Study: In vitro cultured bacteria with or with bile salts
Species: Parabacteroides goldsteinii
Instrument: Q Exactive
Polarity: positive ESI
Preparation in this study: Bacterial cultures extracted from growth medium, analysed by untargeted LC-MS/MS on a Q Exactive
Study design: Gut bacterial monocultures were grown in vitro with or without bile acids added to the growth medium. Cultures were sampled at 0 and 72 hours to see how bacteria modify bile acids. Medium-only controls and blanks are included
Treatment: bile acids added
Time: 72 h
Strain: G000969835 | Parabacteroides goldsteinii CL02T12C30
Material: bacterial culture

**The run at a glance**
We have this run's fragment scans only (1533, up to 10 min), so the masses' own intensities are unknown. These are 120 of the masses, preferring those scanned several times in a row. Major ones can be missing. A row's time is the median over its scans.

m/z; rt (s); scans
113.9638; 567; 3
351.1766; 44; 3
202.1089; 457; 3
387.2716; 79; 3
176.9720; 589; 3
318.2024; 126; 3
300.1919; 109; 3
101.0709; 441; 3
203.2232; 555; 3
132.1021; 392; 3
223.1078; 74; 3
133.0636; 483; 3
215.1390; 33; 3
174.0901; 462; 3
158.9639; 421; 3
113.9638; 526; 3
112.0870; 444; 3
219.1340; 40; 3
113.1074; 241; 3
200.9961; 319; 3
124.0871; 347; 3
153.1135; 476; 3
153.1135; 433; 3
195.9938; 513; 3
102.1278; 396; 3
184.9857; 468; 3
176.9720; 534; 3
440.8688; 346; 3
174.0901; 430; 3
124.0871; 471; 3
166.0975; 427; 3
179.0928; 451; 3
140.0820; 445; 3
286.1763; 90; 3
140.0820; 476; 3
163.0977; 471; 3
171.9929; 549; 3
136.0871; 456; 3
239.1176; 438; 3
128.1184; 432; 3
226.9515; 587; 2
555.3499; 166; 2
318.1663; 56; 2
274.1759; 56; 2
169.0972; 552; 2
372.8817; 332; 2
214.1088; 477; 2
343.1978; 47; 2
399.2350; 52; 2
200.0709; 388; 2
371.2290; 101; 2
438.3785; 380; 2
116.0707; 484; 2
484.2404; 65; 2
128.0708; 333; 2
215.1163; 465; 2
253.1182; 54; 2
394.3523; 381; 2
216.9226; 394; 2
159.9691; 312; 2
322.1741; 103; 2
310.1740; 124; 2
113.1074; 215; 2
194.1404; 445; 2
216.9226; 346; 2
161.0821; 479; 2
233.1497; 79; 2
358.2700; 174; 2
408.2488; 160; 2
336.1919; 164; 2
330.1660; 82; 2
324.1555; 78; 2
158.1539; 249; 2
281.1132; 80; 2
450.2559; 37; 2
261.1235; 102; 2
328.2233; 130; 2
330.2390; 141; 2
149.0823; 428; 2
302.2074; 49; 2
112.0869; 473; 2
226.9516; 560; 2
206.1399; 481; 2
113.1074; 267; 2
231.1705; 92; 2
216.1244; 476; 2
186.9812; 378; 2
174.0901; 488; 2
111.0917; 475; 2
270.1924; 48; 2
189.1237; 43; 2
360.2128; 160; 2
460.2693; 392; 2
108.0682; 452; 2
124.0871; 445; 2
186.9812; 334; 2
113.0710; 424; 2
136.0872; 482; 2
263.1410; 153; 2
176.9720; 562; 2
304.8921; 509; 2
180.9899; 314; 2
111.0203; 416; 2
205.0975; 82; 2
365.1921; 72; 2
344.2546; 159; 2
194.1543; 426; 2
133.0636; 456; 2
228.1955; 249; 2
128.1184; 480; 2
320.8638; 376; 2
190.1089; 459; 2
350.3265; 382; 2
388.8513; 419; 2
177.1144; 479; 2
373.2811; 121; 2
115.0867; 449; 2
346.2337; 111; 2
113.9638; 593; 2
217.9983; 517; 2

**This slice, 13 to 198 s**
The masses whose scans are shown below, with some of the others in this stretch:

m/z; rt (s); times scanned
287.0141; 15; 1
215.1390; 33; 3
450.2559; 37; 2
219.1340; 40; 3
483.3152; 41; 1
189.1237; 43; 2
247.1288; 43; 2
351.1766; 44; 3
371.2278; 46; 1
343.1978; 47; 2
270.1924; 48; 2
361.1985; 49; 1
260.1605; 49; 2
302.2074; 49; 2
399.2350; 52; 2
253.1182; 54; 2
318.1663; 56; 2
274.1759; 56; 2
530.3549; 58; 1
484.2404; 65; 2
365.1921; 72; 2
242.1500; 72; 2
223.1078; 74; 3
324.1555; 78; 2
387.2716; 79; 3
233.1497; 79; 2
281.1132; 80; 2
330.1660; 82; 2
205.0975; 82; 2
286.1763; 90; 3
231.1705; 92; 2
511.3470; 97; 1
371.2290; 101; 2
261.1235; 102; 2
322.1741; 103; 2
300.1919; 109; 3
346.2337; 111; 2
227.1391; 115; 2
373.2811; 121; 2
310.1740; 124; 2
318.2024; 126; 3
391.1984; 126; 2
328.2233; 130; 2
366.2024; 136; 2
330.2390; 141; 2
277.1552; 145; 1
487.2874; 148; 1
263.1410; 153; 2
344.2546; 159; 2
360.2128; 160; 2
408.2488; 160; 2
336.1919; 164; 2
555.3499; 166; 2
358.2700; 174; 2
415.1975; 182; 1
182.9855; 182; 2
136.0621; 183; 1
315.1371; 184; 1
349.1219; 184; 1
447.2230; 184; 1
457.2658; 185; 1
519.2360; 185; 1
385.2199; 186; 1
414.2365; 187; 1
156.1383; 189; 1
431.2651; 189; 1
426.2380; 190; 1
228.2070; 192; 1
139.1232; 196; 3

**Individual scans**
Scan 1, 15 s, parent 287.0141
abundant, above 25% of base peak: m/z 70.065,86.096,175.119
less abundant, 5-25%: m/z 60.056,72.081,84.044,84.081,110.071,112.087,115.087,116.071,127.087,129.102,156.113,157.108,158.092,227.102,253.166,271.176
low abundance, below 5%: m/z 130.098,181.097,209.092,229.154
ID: By mass alone: 86.096 C5H12N+, 84.081 C5H10N+, 84.044 C4H6NO+, 72.081 C4H10N+, 70.065 C4H8N+. Commonly read as 86.096 (leucine or isoleucine immonium), 70.065 (proline immonium), though other structures fit.

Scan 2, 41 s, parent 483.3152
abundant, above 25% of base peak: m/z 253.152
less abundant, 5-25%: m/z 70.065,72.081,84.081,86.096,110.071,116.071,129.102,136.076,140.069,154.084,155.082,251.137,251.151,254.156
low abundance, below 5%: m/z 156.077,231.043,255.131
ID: Best ion formula, uncertain: C22H44N4NaO6+. Class: Carboxylic acids and derivatives.
Peaks:
- 255.131 C10H20N2NaO4+
- 253.152 C11H22N2NaO3+
- 251.151 C12H19N4O2+
- 251.137 C11H20N2NaO3+
- 156.077 C6H10N3O2+
- 155.082 C7H11N2O2+
- 154.084 C6H13NNaO2+
- 140.069 C5H11NNaO2+
- 136.076 C8H10NO+
- 129.102 C6H13N2O+
- 116.071 C5H10NO2+
- 110.071 C5H8N3+
- 86.096 C5H12N+
- 84.081 C5H10N+
- 72.081 C4H10N+
- 70.065 C4H8N+

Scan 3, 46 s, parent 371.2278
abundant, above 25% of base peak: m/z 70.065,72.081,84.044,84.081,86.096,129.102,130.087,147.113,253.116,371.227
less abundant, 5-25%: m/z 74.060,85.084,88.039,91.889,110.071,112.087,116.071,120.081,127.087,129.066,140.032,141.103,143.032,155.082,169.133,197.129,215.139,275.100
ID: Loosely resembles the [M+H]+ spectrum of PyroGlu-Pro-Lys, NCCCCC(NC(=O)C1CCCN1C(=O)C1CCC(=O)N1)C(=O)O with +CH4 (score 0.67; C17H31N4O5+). By mass alone: 169.133 C9H17N2O+, 155.082 C7H11N2O2+, 147.113 C6H15N2O2+, 141.103 C7H13N2O+, 130.087 C6H12NO2+, 129.102 C6H13N2O+, 129.066 C5H9N2O2+, 127.087 C6H11N2O+, 120.081 C8H10N+, 116.071 C5H10NO2+, 112.087 C5H10N3+, 110.071 C5H8N3+, 88.039 C3H6NO2+, 86.096 C5H12N+, 84.081 C5H10N+, 84.044 C4H6NO+, 74.060 C3H8NO+, 72.081 C4H10N+, 70.065 C4H8N+. Commonly read as 110.071 (histidine immonium), 86.096 (leucine or isoleucine immonium), 84.081 (lysine or pipecolate immonium), though other structures fit.

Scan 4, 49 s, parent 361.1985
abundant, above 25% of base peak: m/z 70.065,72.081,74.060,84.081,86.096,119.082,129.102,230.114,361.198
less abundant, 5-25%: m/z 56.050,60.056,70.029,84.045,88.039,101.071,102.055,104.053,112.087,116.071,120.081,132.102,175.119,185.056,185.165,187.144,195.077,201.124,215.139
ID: Best ion formula, uncertain: C17H25N6O3+. This scan alone may not settle the call.
Peaks:
- 361.198 C17H25N6O3+ precursor
- 215.139 C10H19N2O3+
- 201.124 C9H17N2O3+
- 195.077 C9H11N2O3+
- 187.144 C9H19N2O2+
- 185.165 C10H21N2O+
- 175.119 C6H15N4O2+
- 132.102 C6H14NO2+
- 129.102 C6H13N2O+
- 120.081 C8H10N+
- 119.082 C4H11N2O2+
- 116.071 C5H10NO2+
- 112.087 C5H10N3+
- 102.055 C4H8NO2+
- 101.071 C4H9N2O+
- 88.039 C3H6NO2+
- 86.096 C5H12N+
- 84.081 C5H10N+
- 84.045 C4H6NO+
- 74.060 C3H8NO+
- 72.081 C4H10N+
- 70.065 C4H8N+
- 70.029 C3H4NO+
- 56.050 C3H6N+
Structure candidates for C17H24N6O3 [M+H]+, most likely first:
- N=C(N)NCCCC(N)C(=O)NC(Cc1c[nH]c2ccccc12)C(=O)O 0.12
- not listed 0.88

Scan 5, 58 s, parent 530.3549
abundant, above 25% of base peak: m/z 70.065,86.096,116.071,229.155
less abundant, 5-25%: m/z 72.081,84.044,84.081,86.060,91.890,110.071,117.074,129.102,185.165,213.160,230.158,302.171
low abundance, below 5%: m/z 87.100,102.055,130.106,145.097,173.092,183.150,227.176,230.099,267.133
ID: Best ion formula, uncertain: C25H48N5O7+. The call may need more than this one scan.
Peaks:
- 302.171 C13H24N3O5+
- 267.133 C13H19N2O4+
- 230.099 C5H16N3O7+
- 229.155 C11H21N2O3+
- 227.176 C12H23N2O2+
- 213.160 C11H21N2O2+
- 185.165 C10H21N2O+
- 183.150 C10H19N2O+
- 173.092 C7H13N2O3+
- 145.097 C6H13N2O2+
- 129.102 C6H13N2O+
- 116.071 C5H10NO2+
- 110.071 C5H8N3+
- 102.055 C4H8NO2+
- 86.096 C5H12N+
- 86.060 C4H8NO+
- 84.081 C5H10N+
- 84.044 C4H6NO+
- 72.081 C4H10N+
- 70.065 C4H8N+

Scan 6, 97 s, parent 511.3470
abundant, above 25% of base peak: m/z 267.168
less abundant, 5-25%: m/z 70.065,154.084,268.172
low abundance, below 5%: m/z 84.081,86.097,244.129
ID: [2M+Na]+ of C12H24N2O3; a weak lead is Leucylleucine, CC(C)CC(N)C(=O)NC(CC(C)C)C(=O)O or something close to it. Class: Carboxylic acids and derivatives. Another ion of the same compound would help confirm this.
Peaks:
- 267.168 C12H24N2NaO3+
- 154.084 C6H13NNaO2+
- 86.097 C5H12N+
- 84.081 C5H10N+
- 70.065 C4H8N+

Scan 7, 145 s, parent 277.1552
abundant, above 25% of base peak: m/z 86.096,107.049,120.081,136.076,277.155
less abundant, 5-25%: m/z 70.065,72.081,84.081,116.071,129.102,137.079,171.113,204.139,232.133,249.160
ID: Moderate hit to Cyclo(Tyr-Leu), CC(C)CC1NC(=O)C(Cc2ccc(O)cc2)NC1=O; C15H20N2O3 as [M+H]+. The formula is firmer than the structure. Compound class: Organic acids and derivatives > Carboxylic acids and derivatives.
Peaks:
- 277.155 C15H21N2O3+ precursor
- 249.160 C14H21N2O2+ loss of CO
- 232.133 C14H18NO2+ loss of CH3NO
- 204.139 C13H18NO+ loss of C2H3NO2
- 171.113 C8H15N2O2+
- 136.076 C8H10NO+
- 107.049 C7H7O+
- 86.096 C5H12N+
- 84.081 C5H10N+

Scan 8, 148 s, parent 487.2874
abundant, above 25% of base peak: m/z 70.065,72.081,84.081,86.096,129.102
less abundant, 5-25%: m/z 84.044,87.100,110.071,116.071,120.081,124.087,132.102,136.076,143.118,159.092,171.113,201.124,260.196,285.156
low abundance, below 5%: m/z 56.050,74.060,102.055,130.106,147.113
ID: Candidate ion formulas, none certain: C21H39N6O7+ 0.23. By mass alone: 171.113 C8H15N2O2+, 159.092 C10H11N2+, 143.118 C7H15N2O+, 136.076 C8H10NO+, 132.102 C6H14NO2+, 129.102 C6H13N2O+, 124.087 C6H10N3+, 120.081 C8H10N+, 116.071 C5H10NO2+, 110.071 C5H8N3+, 86.096 C5H12N+, 84.081 C5H10N+, 84.044 C4H6NO+, 72.081 C4H10N+, 70.065 C4H8N+. Commonly read as 86.096 (leucine or isoleucine immonium), 84.081 (lysine or pipecolate immonium), 70.065 (proline immonium), though other structures fit.

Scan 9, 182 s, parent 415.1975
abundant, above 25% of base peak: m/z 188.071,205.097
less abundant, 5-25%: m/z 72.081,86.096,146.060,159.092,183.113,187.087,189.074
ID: Likely formula C21H26N4O5 ([M+H]+, ion C21H27N4O5+).
Peaks:
- 205.097 C11H13N2O2+
- 188.071 C11H10NO2+
- 187.087 C11H11N2O+
- 183.113 C9H15N2O2+
- 159.092 C10H11N2+
- 146.060 C9H8NO+
- 86.096 C5H12N+
- 72.081 C4H10N+
Structure candidates for C21H26N4O5 [M+H]+, most likely first:
- CC(C)C(NC(=O)C1CCC(=O)N1)C(=O)NC(Cc1c[nH]c2ccccc12)C(=O)O (in silico) 0.14
- not listed 0.86

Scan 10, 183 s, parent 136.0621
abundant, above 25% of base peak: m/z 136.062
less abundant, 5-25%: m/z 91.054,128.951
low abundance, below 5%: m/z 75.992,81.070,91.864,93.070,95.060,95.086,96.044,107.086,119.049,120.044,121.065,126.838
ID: Best ion formula, uncertain: C5H6N5+. This scan alone may not settle the call.

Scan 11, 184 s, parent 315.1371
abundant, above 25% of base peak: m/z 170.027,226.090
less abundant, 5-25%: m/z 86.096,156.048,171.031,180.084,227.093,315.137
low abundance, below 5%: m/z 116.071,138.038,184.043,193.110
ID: Candidate ion formulas, none certain: C14H23N2O4S+ 0.86. The first would be C14H22N2O4S as [M+H]+. Assuming C14H23N2O4S+: fragments: 226.090 C11H16NO2S+, 184.043 C8H10NO2S+, 180.084 C10H14NS+, 170.027 C7H8NO2S+, 156.048 C7H10NOS+, 138.038 C7H8NS+, 116.071 C5H10NO2+, 86.096 C5H12N+.

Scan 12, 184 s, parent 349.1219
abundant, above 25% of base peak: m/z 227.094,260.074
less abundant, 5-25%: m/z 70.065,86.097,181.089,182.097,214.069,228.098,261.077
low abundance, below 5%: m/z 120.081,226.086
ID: Candidate ion formulas, none certain: C17H21N2O4S+ 0.88. The first would be C17H20N2O4S as [M+H]+. Assuming C17H21N2O4S+: peaks explained: 260.074 C14H14NO2S+, 226.086 C14H12NO2+, 214.069 C13H12NS+, 182.097 C13H12N+, 120.081 C8H10N+, 86.097 C5H12N+, 70.065 C4H8N+.

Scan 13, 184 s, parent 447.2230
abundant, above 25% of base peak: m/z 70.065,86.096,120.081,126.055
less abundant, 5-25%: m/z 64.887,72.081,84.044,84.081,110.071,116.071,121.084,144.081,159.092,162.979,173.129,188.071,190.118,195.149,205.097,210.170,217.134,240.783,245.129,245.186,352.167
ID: Likely formula C22H30N4O6 ([M+H]+, ion C22H31N4O6+). This scan alone may not settle the call.
Peaks:
- 352.167 C20H22N3O3+
- 245.186 C12H25N2O3+
- 245.129 C14H17N2O2+
- 217.134 C13H17N2O+
- 205.097 C11H13N2O2+
- 195.149 C11H19N2O+
- 190.118 C7H16N3O3+
- 188.071 C11H10NO2+
- 173.129 C8H17N2O2+
- 159.092 C10H11N2+
- 144.081 C10H10N+
- 126.055 C6H8NO2+
- 120.081 C8H10N+
- 116.071 C5H10NO2+
- 110.071 C5H8N3+
- 86.096 C5H12N+
- 84.081 C5H10N+
- 84.044 C4H6NO+
- 72.081 C4H10N+
- 70.065 C4H8N+
Structure candidates for C22H30N4O6 [M+H]+, most likely first:
- Neogen, CCC(C)C(N)C(=O)NC(CCC(=O)O)C(=O)NC(Cc1c[nH]c2ccccc12)C(=O)O 0.14
- CCC(C)C(N)C(=O)NC(CCC(=O)NC(Cc1c[nH]c2ccccc12)C(=O)O)C(=O)O 0.07
- CC(C)CC(N)C(=O)NC(CCC(=O)NC(Cc1c[nH]c2ccccc12)C(=O)O)C(=O)O 0.07
- CC(C)CC(N)C(=O)NC(CCC(=O)O)C(=O)NC(Cc1c[nH]c2ccccc12)C(=O)O 0.07
- not listed 0.65

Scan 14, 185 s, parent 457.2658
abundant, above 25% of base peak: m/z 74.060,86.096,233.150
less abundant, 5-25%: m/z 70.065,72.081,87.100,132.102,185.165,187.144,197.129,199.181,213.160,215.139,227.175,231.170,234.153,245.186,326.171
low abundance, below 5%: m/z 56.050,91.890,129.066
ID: Likely formula C21H36N4O7 ([M+H]+, ion C21H37N4O7+). Class: Polypeptides.
Peaks:
- 326.171 C15H24N3O5+
- 245.186 C12H25N2O3+
- 233.150 C10H21N2O4+
- 231.170 C11H23N2O3+
- 227.175 C12H23N2O2+
- 215.139 C10H19N2O3+
- 213.160 C11H21N2O2+
- 199.181 C11H23N2O+
- 197.129 C10H17N2O2+
- 187.144 C9H19N2O2+
- 185.165 C10H21N2O+
- 132.102 C6H14NO2+
- 129.066 C5H9N2O2+
- 86.096 C5H12N+
- 74.060 C3H8NO+
- 72.081 C4H10N+
- 70.065 C4H8N+
- 56.050 C3H6N+

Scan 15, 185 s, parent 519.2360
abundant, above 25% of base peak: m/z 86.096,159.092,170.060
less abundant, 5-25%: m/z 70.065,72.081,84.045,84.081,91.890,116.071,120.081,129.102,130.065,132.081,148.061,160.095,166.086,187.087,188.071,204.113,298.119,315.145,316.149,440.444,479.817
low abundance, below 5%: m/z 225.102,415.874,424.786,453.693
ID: By mass alone: 159.092 C10H11N2+, 148.061 C5H10NO4+, 132.081 C9H10N+, 130.065 C9H8N+, 129.102 C6H13N2O+, 120.081 C8H10N+, 116.071 C5H10NO2+, 86.096 C5H12N+, 84.081 C5H10N+, 84.045 C4H6NO+, 72.081 C4H10N+, 70.065 C4H8N+. Commonly read as 159.092 (tryptophan immonium), 130.065 (indole methylene), 120.081 (phenylalanine immonium), though other structures fit.

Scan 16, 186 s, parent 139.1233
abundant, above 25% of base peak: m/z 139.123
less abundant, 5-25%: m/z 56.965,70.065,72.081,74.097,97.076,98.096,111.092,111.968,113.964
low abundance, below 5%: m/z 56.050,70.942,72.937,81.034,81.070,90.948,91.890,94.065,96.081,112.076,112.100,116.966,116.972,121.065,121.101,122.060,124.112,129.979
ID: Best ion formula, uncertain: C8H15N2+. The call may need more than this one scan.
Peaks:
- 139.123 C8H15N2+ precursor
- 111.092 C6H11N2+ loss of C2H4
- 98.096 C6H12N+ loss of C2H3N
- 97.076 C5H9N2+ loss of C3H6
- 96.081 C6H10N+ loss of C2H5N
- 94.065 C6H8N+ loss of C2H7N
- 81.070 C6H9+ loss of C2H6N2
- 74.097 C4H12N+ loss of C4H3N
- 72.081 C4H10N+ loss of C4H5N
- 70.065 C4H8N+ loss of C4H7N
- 56.050 C3H6N+ loss of C5H9N

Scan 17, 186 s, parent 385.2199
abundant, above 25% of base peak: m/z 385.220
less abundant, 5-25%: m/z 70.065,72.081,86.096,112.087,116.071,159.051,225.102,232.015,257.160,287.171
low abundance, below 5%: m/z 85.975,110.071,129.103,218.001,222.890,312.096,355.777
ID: Candidate ion formulas, none certain: C16H29N6O5+ 0.13. By mass alone: 129.103 C6H13N2O+, 116.071 C5H10NO2+, 112.087 C5H10N3+, 110.071 C5H8N3+, 86.096 C5H12N+, 72.081 C4H10N+, 70.065 C4H8N+. Commonly read as 110.071 (histidine immonium), 86.096 (leucine or isoleucine immonium), 70.065 (proline immonium), though other structures fit.

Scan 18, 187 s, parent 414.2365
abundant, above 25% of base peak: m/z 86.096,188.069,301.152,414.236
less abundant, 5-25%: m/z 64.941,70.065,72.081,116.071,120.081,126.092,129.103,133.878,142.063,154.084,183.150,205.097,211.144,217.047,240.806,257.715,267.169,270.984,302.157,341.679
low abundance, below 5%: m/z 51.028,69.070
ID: [M+Na]+ of C21H33N3O4; a weak lead is Leu-Ile-Phe, CCC(C)C(NC(=O)C(N)CC(C)C)C(=O)NC(Cc1ccccc1)C(=O)O or something close to it. Class: Polypeptides.
Peaks:
- 414.236 C21H33N3NaO4+ precursor
- 301.152 C15H22N2NaO3+
- 267.169 C12H24N2NaO3+
- 217.047 C10H10NaO4+
- 211.144 C11H19N2O2+
- 205.097 C11H13N2O2+
- 188.069 C9H11NNaO2+
- 183.150 C10H19N2O+
- 154.084 C6H13NNaO2+
- 142.063 C8H9NNa+
- 129.103 C6H13N2O+
- 126.092 C7H12NO+
- 120.081 C8H10N+
- 116.071 C5H10NO2+
- 86.096 C5H12N+
- 72.081 C4H10N+
- 70.065 C4H8N+
- 69.070 C5H9+

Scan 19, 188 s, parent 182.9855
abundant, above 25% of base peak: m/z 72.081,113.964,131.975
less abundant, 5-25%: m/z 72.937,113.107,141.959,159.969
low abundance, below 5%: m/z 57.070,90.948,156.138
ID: Reads as iron adduct ion (FeC5H7N2O2+).

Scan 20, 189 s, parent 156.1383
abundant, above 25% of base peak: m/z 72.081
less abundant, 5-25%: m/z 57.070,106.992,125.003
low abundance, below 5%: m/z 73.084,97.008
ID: Likely formula C9H17NO ([M+H]+, ion C9H18NO+).
Peaks:
- 72.081 C4H10N+ loss of C5H8O
- 57.070 C4H9+ loss of C5H9NO

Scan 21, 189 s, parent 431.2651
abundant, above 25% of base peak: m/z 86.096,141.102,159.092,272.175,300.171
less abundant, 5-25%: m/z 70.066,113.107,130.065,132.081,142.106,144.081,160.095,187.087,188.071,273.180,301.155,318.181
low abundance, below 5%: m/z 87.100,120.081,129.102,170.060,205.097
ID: Likely formula C23H34N4O4 ([M+H]+, ion C23H35N4O4+).
Peaks:
- 318.181 C17H24N3O3+
- 301.155 C17H21N2O3+
- 300.171 C17H22N3O2+
- 272.175 C16H22N3O+
- 205.097 C11H13N2O2+
- 188.071 C11H10NO2+
- 187.087 C11H11N2O+
- 170.060 C11H8NO+
- 159.092 C10H11N2+
- 144.081 C10H10N+
- 141.102 C7H13N2O+
- 132.081 C9H10N+
- 130.065 C9H8N+
- 129.102 C6H13N2O+
- 120.081 C8H10N+
- 113.107 C6H13N2+
- 86.096 C5H12N+
- 70.066 C4H8N+
Structure candidates for C23H34N4O4 [M+H]+, most likely first:
- CCC(C)C(N)C(=O)NC(Cc1c[nH]c2ccccc12)C(=O)NC(C(=O)O)C(C)CC 0.06
- CCC(C)C(NC(=O)C(Cc1c[nH]c2ccccc12)NC(=O)C(N)CC(C)C)C(=O)O 0.04
- not listed 0.90

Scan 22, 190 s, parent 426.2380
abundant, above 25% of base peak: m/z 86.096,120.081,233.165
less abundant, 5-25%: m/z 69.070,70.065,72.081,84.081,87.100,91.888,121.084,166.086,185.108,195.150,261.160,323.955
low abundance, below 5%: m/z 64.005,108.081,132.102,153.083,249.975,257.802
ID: Likely formula C24H31N3O4 ([M+H]+, ion C24H32N3O4+).
Peaks:
- 261.160 C15H21N2O2+
- 233.165 C14H21N2O+
- 195.150 C11H19N2O+
- 185.108 C12H13N2+
- 166.086 C9H12NO2+
- 132.102 C6H14NO2+
- 120.081 C8H10N+
- 108.081 C7H10N+
- 86.096 C5H12N+
- 84.081 C5H10N+
- 72.081 C4H10N+
- 70.065 C4H8N+
- 69.070 C5H9+
Structure candidates for C24H31N3O4 [M+H]+, most likely first:
- Phe-Leu-Phe, CC(C)CC(NC(=O)C(N)Cc1ccccc1)C(=O)NC(Cc1ccccc1)C(=O)O 0.25
- Leu-Phe-Phe, CC(C)CC(N)C(=O)NC(Cc1ccccc1)C(=O)NC(Cc1ccccc1)C(=O)O 0.14
- Phe-Phe-Leu, CC(C)CC(NC(=O)C(Cc1ccccc1)NC(=O)C(N)Cc1ccccc1)C(=O)O 0.04
- Phe-Ile-Phe, CCC(C)C(NC(=O)C(N)Cc1ccccc1)C(=O)NC(Cc1ccccc1)C(=O)O 0.03
- not listed 0.54

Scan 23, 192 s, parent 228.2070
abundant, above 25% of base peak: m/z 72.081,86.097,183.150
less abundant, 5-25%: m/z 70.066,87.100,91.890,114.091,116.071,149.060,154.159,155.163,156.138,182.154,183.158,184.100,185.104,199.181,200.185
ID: Composition C12H26N3O+; not identified further. This scan alone may not settle the call.
Peaks:
- 199.181 C11H23N2O+ loss of CH3N
- 183.150 C10H19N2O+ loss of C2H7N
- 182.154 C11H20NO+ loss of CH6N2
- 156.138 C9H18NO+ loss of C3H8N2
- 154.159 C10H20N+ loss of C2H6N2O
- 114.091 C6H12NO+
- 86.097 C5H12N+
- 72.081 C4H10N+
- 70.066 C4H8N+

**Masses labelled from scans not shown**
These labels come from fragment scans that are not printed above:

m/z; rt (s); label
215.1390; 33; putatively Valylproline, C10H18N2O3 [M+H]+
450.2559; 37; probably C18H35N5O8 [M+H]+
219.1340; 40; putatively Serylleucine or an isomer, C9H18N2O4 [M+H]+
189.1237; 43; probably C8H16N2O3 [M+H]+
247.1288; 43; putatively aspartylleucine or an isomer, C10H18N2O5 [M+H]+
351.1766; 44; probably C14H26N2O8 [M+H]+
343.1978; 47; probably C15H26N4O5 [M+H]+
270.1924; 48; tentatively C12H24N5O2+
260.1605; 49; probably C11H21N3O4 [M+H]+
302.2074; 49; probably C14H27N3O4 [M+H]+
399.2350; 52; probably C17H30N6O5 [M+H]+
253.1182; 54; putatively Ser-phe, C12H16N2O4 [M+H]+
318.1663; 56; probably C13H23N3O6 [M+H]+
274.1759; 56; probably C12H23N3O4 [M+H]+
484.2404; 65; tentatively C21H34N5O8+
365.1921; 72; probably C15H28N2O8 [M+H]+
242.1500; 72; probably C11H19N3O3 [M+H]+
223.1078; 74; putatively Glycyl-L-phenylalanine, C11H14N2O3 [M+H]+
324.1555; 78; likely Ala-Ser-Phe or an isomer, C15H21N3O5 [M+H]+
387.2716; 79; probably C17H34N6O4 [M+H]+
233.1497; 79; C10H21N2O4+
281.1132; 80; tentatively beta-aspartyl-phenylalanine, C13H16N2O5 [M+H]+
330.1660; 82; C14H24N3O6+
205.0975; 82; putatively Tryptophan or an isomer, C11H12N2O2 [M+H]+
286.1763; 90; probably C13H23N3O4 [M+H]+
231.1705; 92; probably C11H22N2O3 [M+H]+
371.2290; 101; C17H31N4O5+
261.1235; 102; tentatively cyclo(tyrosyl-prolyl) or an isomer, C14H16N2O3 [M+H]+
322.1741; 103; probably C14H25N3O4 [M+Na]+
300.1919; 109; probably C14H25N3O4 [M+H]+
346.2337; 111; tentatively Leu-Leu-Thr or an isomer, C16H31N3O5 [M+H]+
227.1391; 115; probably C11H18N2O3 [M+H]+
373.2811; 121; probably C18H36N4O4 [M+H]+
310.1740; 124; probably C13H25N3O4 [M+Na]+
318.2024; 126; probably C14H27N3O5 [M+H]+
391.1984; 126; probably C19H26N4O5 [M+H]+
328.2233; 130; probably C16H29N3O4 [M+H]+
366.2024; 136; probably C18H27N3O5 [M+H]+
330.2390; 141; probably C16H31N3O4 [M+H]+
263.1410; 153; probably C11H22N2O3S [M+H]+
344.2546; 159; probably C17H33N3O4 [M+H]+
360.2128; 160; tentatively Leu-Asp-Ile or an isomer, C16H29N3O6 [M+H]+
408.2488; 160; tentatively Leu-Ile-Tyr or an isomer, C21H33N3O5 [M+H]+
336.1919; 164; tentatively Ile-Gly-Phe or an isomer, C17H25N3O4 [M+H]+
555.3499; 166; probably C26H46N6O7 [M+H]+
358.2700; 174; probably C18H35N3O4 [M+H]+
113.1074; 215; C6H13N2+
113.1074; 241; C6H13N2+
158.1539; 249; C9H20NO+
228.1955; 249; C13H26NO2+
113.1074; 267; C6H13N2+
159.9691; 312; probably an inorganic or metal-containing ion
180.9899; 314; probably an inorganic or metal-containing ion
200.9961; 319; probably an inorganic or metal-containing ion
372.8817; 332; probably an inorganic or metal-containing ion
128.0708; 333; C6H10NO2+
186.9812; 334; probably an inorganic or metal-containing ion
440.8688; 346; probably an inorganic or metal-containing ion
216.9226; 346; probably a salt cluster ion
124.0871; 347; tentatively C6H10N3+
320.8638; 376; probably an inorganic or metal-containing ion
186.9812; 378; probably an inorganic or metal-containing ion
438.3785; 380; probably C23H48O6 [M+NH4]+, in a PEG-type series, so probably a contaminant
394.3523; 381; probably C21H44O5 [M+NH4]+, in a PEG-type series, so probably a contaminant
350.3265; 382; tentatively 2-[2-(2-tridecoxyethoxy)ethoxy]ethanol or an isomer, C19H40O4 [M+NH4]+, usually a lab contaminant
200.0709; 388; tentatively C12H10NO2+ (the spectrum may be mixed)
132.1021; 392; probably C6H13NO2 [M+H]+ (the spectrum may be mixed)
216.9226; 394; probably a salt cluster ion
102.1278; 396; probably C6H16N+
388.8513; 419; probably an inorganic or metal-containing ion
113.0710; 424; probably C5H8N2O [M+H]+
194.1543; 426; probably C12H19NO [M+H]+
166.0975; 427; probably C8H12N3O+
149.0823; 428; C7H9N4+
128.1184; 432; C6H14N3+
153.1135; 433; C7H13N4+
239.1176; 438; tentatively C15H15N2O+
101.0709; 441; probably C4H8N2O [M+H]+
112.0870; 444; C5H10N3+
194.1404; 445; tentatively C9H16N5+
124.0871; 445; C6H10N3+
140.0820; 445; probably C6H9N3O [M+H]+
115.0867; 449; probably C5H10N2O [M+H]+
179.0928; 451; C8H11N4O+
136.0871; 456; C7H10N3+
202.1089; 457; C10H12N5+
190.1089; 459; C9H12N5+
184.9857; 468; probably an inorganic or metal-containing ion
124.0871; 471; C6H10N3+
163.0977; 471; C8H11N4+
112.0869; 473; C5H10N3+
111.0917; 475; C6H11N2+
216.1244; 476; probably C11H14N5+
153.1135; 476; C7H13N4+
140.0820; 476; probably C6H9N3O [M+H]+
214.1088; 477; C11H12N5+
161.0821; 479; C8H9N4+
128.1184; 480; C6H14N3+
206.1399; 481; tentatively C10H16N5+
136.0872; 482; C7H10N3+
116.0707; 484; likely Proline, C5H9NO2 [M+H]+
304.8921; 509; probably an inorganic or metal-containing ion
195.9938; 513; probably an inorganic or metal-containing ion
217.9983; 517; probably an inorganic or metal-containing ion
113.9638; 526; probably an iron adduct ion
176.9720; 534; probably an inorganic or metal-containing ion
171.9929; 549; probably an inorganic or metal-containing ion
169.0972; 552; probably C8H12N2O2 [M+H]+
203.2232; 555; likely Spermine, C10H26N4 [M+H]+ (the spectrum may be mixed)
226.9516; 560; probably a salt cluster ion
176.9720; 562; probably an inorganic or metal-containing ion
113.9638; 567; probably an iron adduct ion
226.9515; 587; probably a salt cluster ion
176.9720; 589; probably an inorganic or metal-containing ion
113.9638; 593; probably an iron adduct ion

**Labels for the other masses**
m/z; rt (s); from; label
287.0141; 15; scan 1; unassigned
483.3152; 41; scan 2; tentatively C22H44N4NaO6+
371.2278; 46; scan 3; unassigned
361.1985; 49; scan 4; tentatively C17H25N6O3+
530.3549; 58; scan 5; tentatively C25H48N5O7+
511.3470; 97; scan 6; tentatively Leucylleucine or an isomer, C12H24N2O3 [2M+Na]+
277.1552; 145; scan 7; tentatively Cyclo(Tyr-Leu) or an isomer, C15H20N2O3 [M+H]+
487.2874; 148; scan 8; unassigned
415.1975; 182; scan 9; probably C21H26N4O5 [M+H]+
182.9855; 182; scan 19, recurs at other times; probably an iron adduct ion (perhaps background, or a peak's tail)
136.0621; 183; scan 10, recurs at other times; tentatively C5H6N5+ (perhaps background, or a peak's tail)
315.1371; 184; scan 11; unassigned
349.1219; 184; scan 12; unassigned
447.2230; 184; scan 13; probably C22H30N4O6 [M+H]+
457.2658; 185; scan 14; probably C21H36N4O7 [M+H]+
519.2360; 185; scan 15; unassigned
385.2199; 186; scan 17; unassigned
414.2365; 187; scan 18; tentatively Leu-Ile-Phe or an isomer, C21H33N3O4 [M+Na]+
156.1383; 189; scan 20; probably C9H17NO [M+H]+
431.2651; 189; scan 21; probably C23H34N4O4 [M+H]+
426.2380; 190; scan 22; probably C24H31N3O4 [M+H]+
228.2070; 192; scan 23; probably C12H26N3O+
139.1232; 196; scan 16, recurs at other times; tentatively C8H15N2+ (perhaps background, or a peak's tail)
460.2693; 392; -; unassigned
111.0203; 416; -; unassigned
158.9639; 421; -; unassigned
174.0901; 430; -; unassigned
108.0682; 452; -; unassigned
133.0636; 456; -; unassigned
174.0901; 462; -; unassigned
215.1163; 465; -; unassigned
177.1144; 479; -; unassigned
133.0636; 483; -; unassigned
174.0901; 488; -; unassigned